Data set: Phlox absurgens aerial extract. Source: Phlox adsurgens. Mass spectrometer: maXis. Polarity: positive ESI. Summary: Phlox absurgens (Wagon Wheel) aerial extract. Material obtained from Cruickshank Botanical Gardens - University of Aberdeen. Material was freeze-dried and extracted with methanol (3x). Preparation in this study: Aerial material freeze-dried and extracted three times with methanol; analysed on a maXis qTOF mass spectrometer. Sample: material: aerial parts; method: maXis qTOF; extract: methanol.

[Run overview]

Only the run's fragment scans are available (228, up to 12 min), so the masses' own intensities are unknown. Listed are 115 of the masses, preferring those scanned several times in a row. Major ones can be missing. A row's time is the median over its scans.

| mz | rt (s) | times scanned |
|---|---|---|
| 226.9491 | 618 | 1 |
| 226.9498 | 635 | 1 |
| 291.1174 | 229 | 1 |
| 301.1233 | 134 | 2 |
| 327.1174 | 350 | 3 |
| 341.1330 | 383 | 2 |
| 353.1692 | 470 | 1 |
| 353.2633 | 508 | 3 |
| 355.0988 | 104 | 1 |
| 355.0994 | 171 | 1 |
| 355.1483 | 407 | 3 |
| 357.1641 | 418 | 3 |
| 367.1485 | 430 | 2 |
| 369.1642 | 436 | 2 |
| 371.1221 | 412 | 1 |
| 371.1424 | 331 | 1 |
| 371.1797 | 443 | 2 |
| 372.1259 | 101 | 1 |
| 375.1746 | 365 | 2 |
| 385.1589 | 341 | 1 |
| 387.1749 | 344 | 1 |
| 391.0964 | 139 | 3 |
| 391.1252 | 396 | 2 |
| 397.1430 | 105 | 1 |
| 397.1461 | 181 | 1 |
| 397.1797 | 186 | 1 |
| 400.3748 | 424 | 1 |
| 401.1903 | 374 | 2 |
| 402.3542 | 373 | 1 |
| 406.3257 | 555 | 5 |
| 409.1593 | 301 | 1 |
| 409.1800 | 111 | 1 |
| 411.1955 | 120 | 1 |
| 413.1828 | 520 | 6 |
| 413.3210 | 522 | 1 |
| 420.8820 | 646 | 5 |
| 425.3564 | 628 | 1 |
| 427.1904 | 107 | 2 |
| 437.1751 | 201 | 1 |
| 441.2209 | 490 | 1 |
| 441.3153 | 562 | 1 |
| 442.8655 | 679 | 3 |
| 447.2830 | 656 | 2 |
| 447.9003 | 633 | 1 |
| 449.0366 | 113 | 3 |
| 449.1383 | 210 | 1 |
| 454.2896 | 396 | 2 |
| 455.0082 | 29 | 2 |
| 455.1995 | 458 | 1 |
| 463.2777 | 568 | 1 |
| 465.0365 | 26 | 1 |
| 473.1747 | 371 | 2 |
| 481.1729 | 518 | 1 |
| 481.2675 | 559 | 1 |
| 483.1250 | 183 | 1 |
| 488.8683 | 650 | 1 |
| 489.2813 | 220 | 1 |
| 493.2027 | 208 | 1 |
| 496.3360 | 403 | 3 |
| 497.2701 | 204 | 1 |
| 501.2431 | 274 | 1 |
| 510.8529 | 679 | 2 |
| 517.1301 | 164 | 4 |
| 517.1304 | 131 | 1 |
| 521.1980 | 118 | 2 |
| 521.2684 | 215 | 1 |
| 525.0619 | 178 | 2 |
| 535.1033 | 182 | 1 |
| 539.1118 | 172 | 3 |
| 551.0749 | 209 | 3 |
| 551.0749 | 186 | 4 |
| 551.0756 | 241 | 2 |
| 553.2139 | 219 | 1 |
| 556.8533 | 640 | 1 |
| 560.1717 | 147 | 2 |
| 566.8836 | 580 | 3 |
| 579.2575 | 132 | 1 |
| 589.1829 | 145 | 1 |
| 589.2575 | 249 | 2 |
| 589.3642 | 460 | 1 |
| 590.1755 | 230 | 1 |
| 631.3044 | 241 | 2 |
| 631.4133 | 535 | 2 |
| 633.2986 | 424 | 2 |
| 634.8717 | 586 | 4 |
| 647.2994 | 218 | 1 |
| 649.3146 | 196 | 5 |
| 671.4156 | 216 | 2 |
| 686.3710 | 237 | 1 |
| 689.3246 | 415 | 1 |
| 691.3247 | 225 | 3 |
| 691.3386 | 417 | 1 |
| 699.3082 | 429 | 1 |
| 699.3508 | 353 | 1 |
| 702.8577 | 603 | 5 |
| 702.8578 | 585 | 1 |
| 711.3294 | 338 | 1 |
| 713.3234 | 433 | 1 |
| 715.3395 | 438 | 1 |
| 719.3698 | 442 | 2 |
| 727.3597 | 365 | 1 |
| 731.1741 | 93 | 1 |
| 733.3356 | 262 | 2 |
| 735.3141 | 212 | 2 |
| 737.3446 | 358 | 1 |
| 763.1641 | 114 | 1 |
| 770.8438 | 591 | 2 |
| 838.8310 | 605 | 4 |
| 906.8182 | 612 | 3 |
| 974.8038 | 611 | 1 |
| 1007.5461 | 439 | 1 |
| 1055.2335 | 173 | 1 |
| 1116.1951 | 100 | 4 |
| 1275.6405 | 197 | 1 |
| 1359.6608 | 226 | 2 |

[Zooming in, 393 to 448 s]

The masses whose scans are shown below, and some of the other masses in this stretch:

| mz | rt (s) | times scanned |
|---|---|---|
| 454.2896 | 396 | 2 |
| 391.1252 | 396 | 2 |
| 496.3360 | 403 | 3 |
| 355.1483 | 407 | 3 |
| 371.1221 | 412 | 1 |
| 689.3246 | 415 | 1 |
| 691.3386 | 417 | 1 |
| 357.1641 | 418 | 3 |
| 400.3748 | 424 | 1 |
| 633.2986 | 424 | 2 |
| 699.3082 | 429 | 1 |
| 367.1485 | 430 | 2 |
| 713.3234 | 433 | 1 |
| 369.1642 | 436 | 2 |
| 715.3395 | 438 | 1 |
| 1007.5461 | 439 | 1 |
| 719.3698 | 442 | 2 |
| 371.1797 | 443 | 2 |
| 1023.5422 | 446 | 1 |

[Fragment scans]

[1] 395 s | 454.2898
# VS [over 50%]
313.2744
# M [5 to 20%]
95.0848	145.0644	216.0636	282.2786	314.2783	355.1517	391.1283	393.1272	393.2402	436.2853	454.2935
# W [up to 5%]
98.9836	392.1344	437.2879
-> Lipid: LPE 16:0 (C21H44NO7P, [M+H]+). The spectrum gives chain length, not branching or attachment site.
Peak assignments: 454.2935: precursor | 393.2402: C19H38O6P+ (C2H7NO lost) | 282.2786: C18H36NO+ (C3H9O6P lost) | 145.0644: C10H9O+ | 95.0848: C7H11+

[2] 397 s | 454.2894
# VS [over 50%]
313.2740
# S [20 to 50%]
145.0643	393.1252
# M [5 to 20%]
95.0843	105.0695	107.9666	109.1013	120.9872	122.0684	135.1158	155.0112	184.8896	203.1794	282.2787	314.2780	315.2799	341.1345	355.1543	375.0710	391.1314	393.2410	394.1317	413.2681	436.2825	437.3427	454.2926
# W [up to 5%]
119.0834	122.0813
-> LPE 16:0, C21H44NO7P, [M+H]+; lysophosphatidylethanolamine by its class-specific fragments.
Peak assignments: 454.2926: precursor | 436.2825: C21H43NO6P+ (H2O lost) | 313.2740: C19H37O3+ (C2H8NO4P lost) | 282.2787: C18H36NO+ (C3H9O6P lost) | 203.1794: C15H23+ | 145.0643: C10H9O+ | 135.1158: C10H15+ | 122.0813: C4H12NO3+ | 109.1013: C8H13+ | 105.0695: C8H9+ | 95.0843: C7H11+

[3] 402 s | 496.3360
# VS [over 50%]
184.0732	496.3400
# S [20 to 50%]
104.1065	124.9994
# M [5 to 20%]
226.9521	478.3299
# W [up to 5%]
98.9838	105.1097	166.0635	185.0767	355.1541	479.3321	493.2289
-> Fragments are those of a lysophosphatidylcholine. Mass fits LPC 16:0, C24H50NO7P, as [M+H]+.
Peak assignments: 496.3400: precursor | 184.0732: C5H15NO4P+ | 124.9994: C2H6O4P+ | 104.1065: C5H14NO+

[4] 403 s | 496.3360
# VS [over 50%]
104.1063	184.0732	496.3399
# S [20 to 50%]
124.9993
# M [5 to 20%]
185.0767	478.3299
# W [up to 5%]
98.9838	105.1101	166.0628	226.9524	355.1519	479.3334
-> Level 3: LPC 16:0 | C24H50NO7P | [M+H]+.
Peak assignments: 496.3399: precursor | 184.0732: C5H15NO4P+ | 124.9993: C2H6O4P+ | 104.1063: C5H14NO+ | 98.9838: H4O4P+

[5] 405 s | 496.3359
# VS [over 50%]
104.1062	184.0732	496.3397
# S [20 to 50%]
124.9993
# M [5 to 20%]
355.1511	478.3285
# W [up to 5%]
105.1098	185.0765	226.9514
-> lysophosphatidylcholine; LPC 16:0; C24H50NO7P; [M+H]+.
Peak assignments: 496.3397: precursor | 478.3285: C24H49NO6P+ (H2O lost) | 184.0732: C5H15NO4P+ | 124.9993: C2H6O4P+ | 104.1062: C5H14NO+

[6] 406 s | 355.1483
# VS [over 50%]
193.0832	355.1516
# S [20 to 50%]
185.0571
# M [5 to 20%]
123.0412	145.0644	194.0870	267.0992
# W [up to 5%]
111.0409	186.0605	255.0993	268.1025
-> Ion C19H24NaO5+, likely [M+Na]+ of C19H24O5; structure open. Estimated probability 0.94.
Peak assignments: 355.1516: precursor | 267.0992: C15H16NaO3+ (C4H8O2 lost) | 255.0993: C14H16NaO3+ (C5H8O2 lost) | 193.0832: C9H14NaO3+ (C10H10O2 lost) | 185.0571: C10H10NaO2+ (C9H14O3 lost) | 145.0644: C10H9O+ | 123.0412: C5H8NaO2+ | 111.0409: C4H8NaO2+
Structure candidates for C19H24O5 [M+Na]+, most likely first: CC=C(C)C(=O)Oc1cc(C)ccc1C1(COC(=O)C(C)C)CO1: 0.34 | CC=C(C)C(=O)OCC1(c2ccc(C)cc2OC(=O)C(C)C)CO1: 0.04 | not listed: 0.62

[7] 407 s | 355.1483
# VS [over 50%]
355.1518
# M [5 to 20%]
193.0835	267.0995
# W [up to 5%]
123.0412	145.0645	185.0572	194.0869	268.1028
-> Ion C19H24NaO5+, likely [M+Na]+ of C19H24O5; structure open. Estimated probability 0.96. Class: Phenol esters.
Peak assignments: 355.1518: precursor | 267.0995: C15H16NaO3+ (C4H8O2 lost) | 193.0835: C9H14NaO3+ (C10H10O2 lost) | 185.0572: C10H10NaO2+ (C9H14O3 lost) | 145.0645: C10H9O+ | 123.0412: C5H8NaO2+
Structure candidates for C19H24O5 [M+Na]+, most likely first: CC=C(C)C(=O)Oc1cc(C)ccc1C1(COC(=O)C(C)C)CO1: 0.34 | CC=C(C)C(=O)OCC1(c2ccc(C)cc2OC(=O)C(C)C)CO1: 0.04 | not listed: 0.62

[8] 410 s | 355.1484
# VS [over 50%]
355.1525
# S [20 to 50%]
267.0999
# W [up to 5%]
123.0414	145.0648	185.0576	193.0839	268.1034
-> Ion C19H24NaO5+, likely [M+Na]+ of C19H24O5; structure open. Estimated probability 0.96.
Peak assignments: 355.1525: precursor | 267.0999: C17H15O3+ | 193.0839: C9H14NaO3+ (C10H10O2 lost) | 185.0576: C10H10NaO2+ (C9H14O3 lost)
Structure candidates for C19H24O5 [M+Na]+, most likely first: CC=C(C)C(=O)Oc1cc(C)ccc1C1(COC(=O)C(C)C)CO1: 0.34 | CC=C(C)C(=O)OCC1(c2ccc(C)cc2OC(=O)C(C)C)CO1: 0.04 | not listed: 0.62

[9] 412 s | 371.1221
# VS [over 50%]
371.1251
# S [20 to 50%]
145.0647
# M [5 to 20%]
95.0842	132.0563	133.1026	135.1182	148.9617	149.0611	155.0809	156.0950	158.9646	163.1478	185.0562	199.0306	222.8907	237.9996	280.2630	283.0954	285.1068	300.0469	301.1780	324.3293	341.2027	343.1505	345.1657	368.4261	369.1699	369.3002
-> Appears at about the same time as scan 6, and together they fit one molecule, C19H24O5, as [M+Na]+ there and [M+K]+ here. Going by this scan only: Low-mass fragments fit 163.1478 C12H19+, 155.0809 C7H11N2O2+. No confident formula. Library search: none.

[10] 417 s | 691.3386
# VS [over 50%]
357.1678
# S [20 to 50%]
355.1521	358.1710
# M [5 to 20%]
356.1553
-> Ion formula probably C38H52NaO10+. Estimated probability 0.81.
Peak assignments: 357.1678: C21H25O5+ | 355.1521: C21H23O5+

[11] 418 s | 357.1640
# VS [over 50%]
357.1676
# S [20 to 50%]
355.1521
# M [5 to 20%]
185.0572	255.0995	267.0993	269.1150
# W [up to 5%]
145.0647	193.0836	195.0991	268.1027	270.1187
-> Ion C19H26NaO5+, likely [M+Na]+ of C19H26O5; structure open. Estimated probability 0.92.
Peak assignments: 357.1676: precursor | 269.1150: C15H18NaO3+ (C4H8O2 lost) | 267.0993: C15H16NaO3+ (C4H10O2 lost) | 255.0995: C14H16NaO3+ (C5H10O2 lost) | 195.0991: C9H16NaO3+ (C10H10O2 lost) | 193.0836: C9H14NaO3+ (C10H12O2 lost) | 185.0572: C10H10NaO2+ (C9H16O3 lost) | 145.0647: C10H9O+
Structure candidates for C19H26O5 [M+Na]+, most likely first: CCC(C)C(=O)OCC1(c2ccc(C)cc2OC(=O)C(C)C)CO1: 0.19 | not listed: 0.81

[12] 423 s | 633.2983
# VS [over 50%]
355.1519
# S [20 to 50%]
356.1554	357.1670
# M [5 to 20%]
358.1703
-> Formula candidates: C27H50N2NaO11S+, score 0.33. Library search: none.

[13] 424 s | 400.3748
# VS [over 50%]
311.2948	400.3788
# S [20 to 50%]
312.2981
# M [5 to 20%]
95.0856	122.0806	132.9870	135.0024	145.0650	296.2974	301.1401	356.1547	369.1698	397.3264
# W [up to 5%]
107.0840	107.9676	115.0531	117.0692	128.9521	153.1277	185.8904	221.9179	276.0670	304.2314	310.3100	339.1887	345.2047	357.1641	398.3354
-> Ion formula probably C24H50NO3+. Estimated probability 0.75.
Peak assignments: 400.3788: precursor | 311.2948: C20H39O2+ (C4H11NO lost) | 153.1277: C10H17O+ | 122.0806: C4H12NO3+ | 117.0692: C9H9+ | 95.0856: C7H11+

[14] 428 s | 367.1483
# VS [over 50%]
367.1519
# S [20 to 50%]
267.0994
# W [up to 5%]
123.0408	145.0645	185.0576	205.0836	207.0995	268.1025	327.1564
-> Ion C20H24NaO5+, likely [M+Na]+ of C20H24O5; structure open. Estimated probability 0.99.
Peak assignments: 367.1519: precursor | 267.0994: C15H16NaO3+ (C5H8O2 lost) | 207.0995: C10H16NaO3+ (C10H8O2 lost) | 205.0836: C10H14NaO3+ (C10H10O2 lost) | 185.0576: C10H10NaO2+ (C10H14O3 lost) | 145.0645: C10H9O+ | 123.0408: C5H8NaO2+

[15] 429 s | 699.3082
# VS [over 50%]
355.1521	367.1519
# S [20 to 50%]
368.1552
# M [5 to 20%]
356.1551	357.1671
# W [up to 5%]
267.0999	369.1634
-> Formula candidates: C39H48NaO10+, score 0.47. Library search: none.

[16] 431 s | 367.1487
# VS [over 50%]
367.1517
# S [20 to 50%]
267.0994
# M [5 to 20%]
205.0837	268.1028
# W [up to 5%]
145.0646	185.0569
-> Ion C20H24NaO5+, likely [M+Na]+ of C20H24O5; structure open. Estimated probability 0.99.
Peak assignments: 367.1517: precursor | 267.0994: C15H16NaO3+ (C5H8O2 lost) | 205.0837: C10H14NaO3+ (C10H10O2 lost) | 185.0569: C10H10NaO2+ (C10H14O3 lost) | 145.0646: C10H9O+

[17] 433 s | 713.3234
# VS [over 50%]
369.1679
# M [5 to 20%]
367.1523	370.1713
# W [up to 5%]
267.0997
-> No confident formula. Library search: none.

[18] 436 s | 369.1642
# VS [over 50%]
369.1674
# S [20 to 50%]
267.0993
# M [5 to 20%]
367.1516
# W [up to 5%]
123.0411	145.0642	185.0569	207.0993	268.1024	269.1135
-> Ion C20H26NaO5+, likely [M+Na]+ of C20H26O5; structure open. Estimated probability 0.99.
Peak assignments: 369.1674: precursor | 269.1135: C15H18NaO3+ (C5H8O2 lost) | 267.0993: C15H16NaO3+ (C5H10O2 lost) | 207.0993: C10H16NaO3+ (C10H10O2 lost) | 185.0569: C10H10NaO2+ (C10H16O3 lost) | 123.0411: C5H8NaO2+
Structure candidates for C20H26O5 [M+Na]+, most likely first: CC=C(C)C(=O)Oc1cc(C)ccc1C1(COC(=O)CC(C)C)CO1: 0.46 | not listed: 0.54

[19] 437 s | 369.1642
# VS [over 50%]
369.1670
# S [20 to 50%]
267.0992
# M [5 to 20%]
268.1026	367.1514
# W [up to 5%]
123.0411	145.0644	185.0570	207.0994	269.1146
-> Ion C20H26NaO5+, likely [M+Na]+ of C20H26O5; structure open. Estimated probability 0.99.
Peak assignments: 369.1670: precursor | 269.1146: C15H18NaO3+ (C5H8O2 lost) | 267.0992: C15H16NaO3+ (C5H10O2 lost) | 207.0994: C10H16NaO3+ (C10H10O2 lost) | 185.0570: C10H10NaO2+ (C10H16O3 lost) | 123.0411: C5H8NaO2+
Structure candidates for C20H26O5 [M+Na]+, most likely first: CC=C(C)C(=O)Oc1cc(C)ccc1C1(COC(=O)CC(C)C)CO1: 0.46 | not listed: 0.54

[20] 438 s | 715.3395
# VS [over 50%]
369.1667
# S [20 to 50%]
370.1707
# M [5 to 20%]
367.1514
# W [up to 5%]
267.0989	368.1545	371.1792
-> Comes out with scan 18, and the two masses fit one molecule, C20H26O5, as [M+Na]+ there and [2M+Na]+ here. So this ion is probably C40H52NaO10+.
Peak assignments: 371.1792: C29H23+ | 369.1667: C20H26NaO5+ | 367.1514: C20H24NaO5+

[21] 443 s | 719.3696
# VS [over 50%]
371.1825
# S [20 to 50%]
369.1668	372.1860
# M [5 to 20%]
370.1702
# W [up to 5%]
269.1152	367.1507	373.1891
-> Ion formula probably C40H56NaO10+. Estimated probability 0.88. Class: Prenol lipids.
Peak assignments: 371.1825: C20H28NaO5+ | 369.1668: C20H26NaO5+ | 367.1507: C20H24NaO5+

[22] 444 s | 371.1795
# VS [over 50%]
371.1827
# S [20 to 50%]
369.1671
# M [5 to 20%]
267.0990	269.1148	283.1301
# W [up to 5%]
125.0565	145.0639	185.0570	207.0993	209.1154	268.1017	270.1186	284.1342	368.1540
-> Ion C20H28NaO5+, likely [M+Na]+ of C20H28O5; structure open. Estimated probability 0.98.
Peak assignments: 371.1827: precursor | 283.1301: C16H20NaO3+ (C4H8O2 lost) | 269.1148: C15H18NaO3+ (C5H10O2 lost) | 267.0990: C15H16NaO3+ (C5H12O2 lost) | 207.0993: C10H16NaO3+ (C10H12O2 lost) | 185.0570: C10H10NaO2+ (C10H18O3 lost)
Structure candidates for C20H28O5 [M+Na]+, most likely first: Cc1ccc(C2(COC(=O)CC(C)C)CO2)c(OC(=O)CC(C)C)c1: 0.08 | C=C(C(=O)CC=C(C)C)C1CC2OC2(C)C(=O)C1OC(=O)CC(C)C: 0.03 | not listed: 0.89

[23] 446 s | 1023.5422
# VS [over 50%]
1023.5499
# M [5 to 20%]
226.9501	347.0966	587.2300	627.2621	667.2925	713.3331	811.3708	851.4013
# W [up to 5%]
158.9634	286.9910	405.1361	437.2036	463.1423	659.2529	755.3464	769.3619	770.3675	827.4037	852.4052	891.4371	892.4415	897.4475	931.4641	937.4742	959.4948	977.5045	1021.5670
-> Losses from the precursor: C2H6O to 977.5045. No confident formula. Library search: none.

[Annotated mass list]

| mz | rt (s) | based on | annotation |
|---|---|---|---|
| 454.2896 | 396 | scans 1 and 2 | LPE 16:0, C21H44NO7P [M+H]+ |
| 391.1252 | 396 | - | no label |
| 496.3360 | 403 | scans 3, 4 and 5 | LPC 16:0, C24H50NO7P [M+H]+ |
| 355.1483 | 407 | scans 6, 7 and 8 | probably C19H24O5 [M+Na]+ |
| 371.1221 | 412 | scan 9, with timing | probably [M+K]+ of the molecule that gives 355.1483 (C19H24O5) |
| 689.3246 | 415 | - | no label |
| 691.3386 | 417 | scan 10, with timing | probably [2M+Na]+ of the molecule that gives 357.1641 (C19H26O5) |
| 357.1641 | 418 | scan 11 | probably C19H26O5 [M+Na]+ |
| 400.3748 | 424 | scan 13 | tentatively C24H50NO3+ |
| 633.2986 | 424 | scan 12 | no label |
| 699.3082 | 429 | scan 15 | no label |
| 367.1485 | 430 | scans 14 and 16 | probably C20H24O5 [M+Na]+ |
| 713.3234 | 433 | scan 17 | no label |
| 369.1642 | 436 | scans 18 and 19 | probably C20H26O5 [M+Na]+ |
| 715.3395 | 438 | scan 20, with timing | probably [2M+Na]+ of the molecule that gives 369.1642 (C20H26O5) |
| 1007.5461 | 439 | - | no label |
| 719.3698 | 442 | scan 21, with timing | probably [2M+Na]+ of the molecule that gives 371.1797 (C20H28O5) |
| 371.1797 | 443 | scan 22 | probably C20H28O5 [M+Na]+ |
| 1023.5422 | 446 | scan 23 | no label |

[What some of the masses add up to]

- At 407 s, 2 masses probably come from one molecule, C19H24O5: 355.1483 [M+Na]+ and 371.1221 [M+K]+.
- At 418 s, 2 masses probably come from one molecule, C19H26O5: 357.1641 [M+Na]+ and 691.3386 [2M+Na]+.
- At 436 s, 2 masses probably come from one molecule, C20H26O5: 369.1642 [M+Na]+ and 715.3395 [2M+Na]+.
- At 443 s, 2 masses probably come from one molecule, C20H28O5: 371.1797 [M+Na]+ and 719.3698 [2M+Na]+.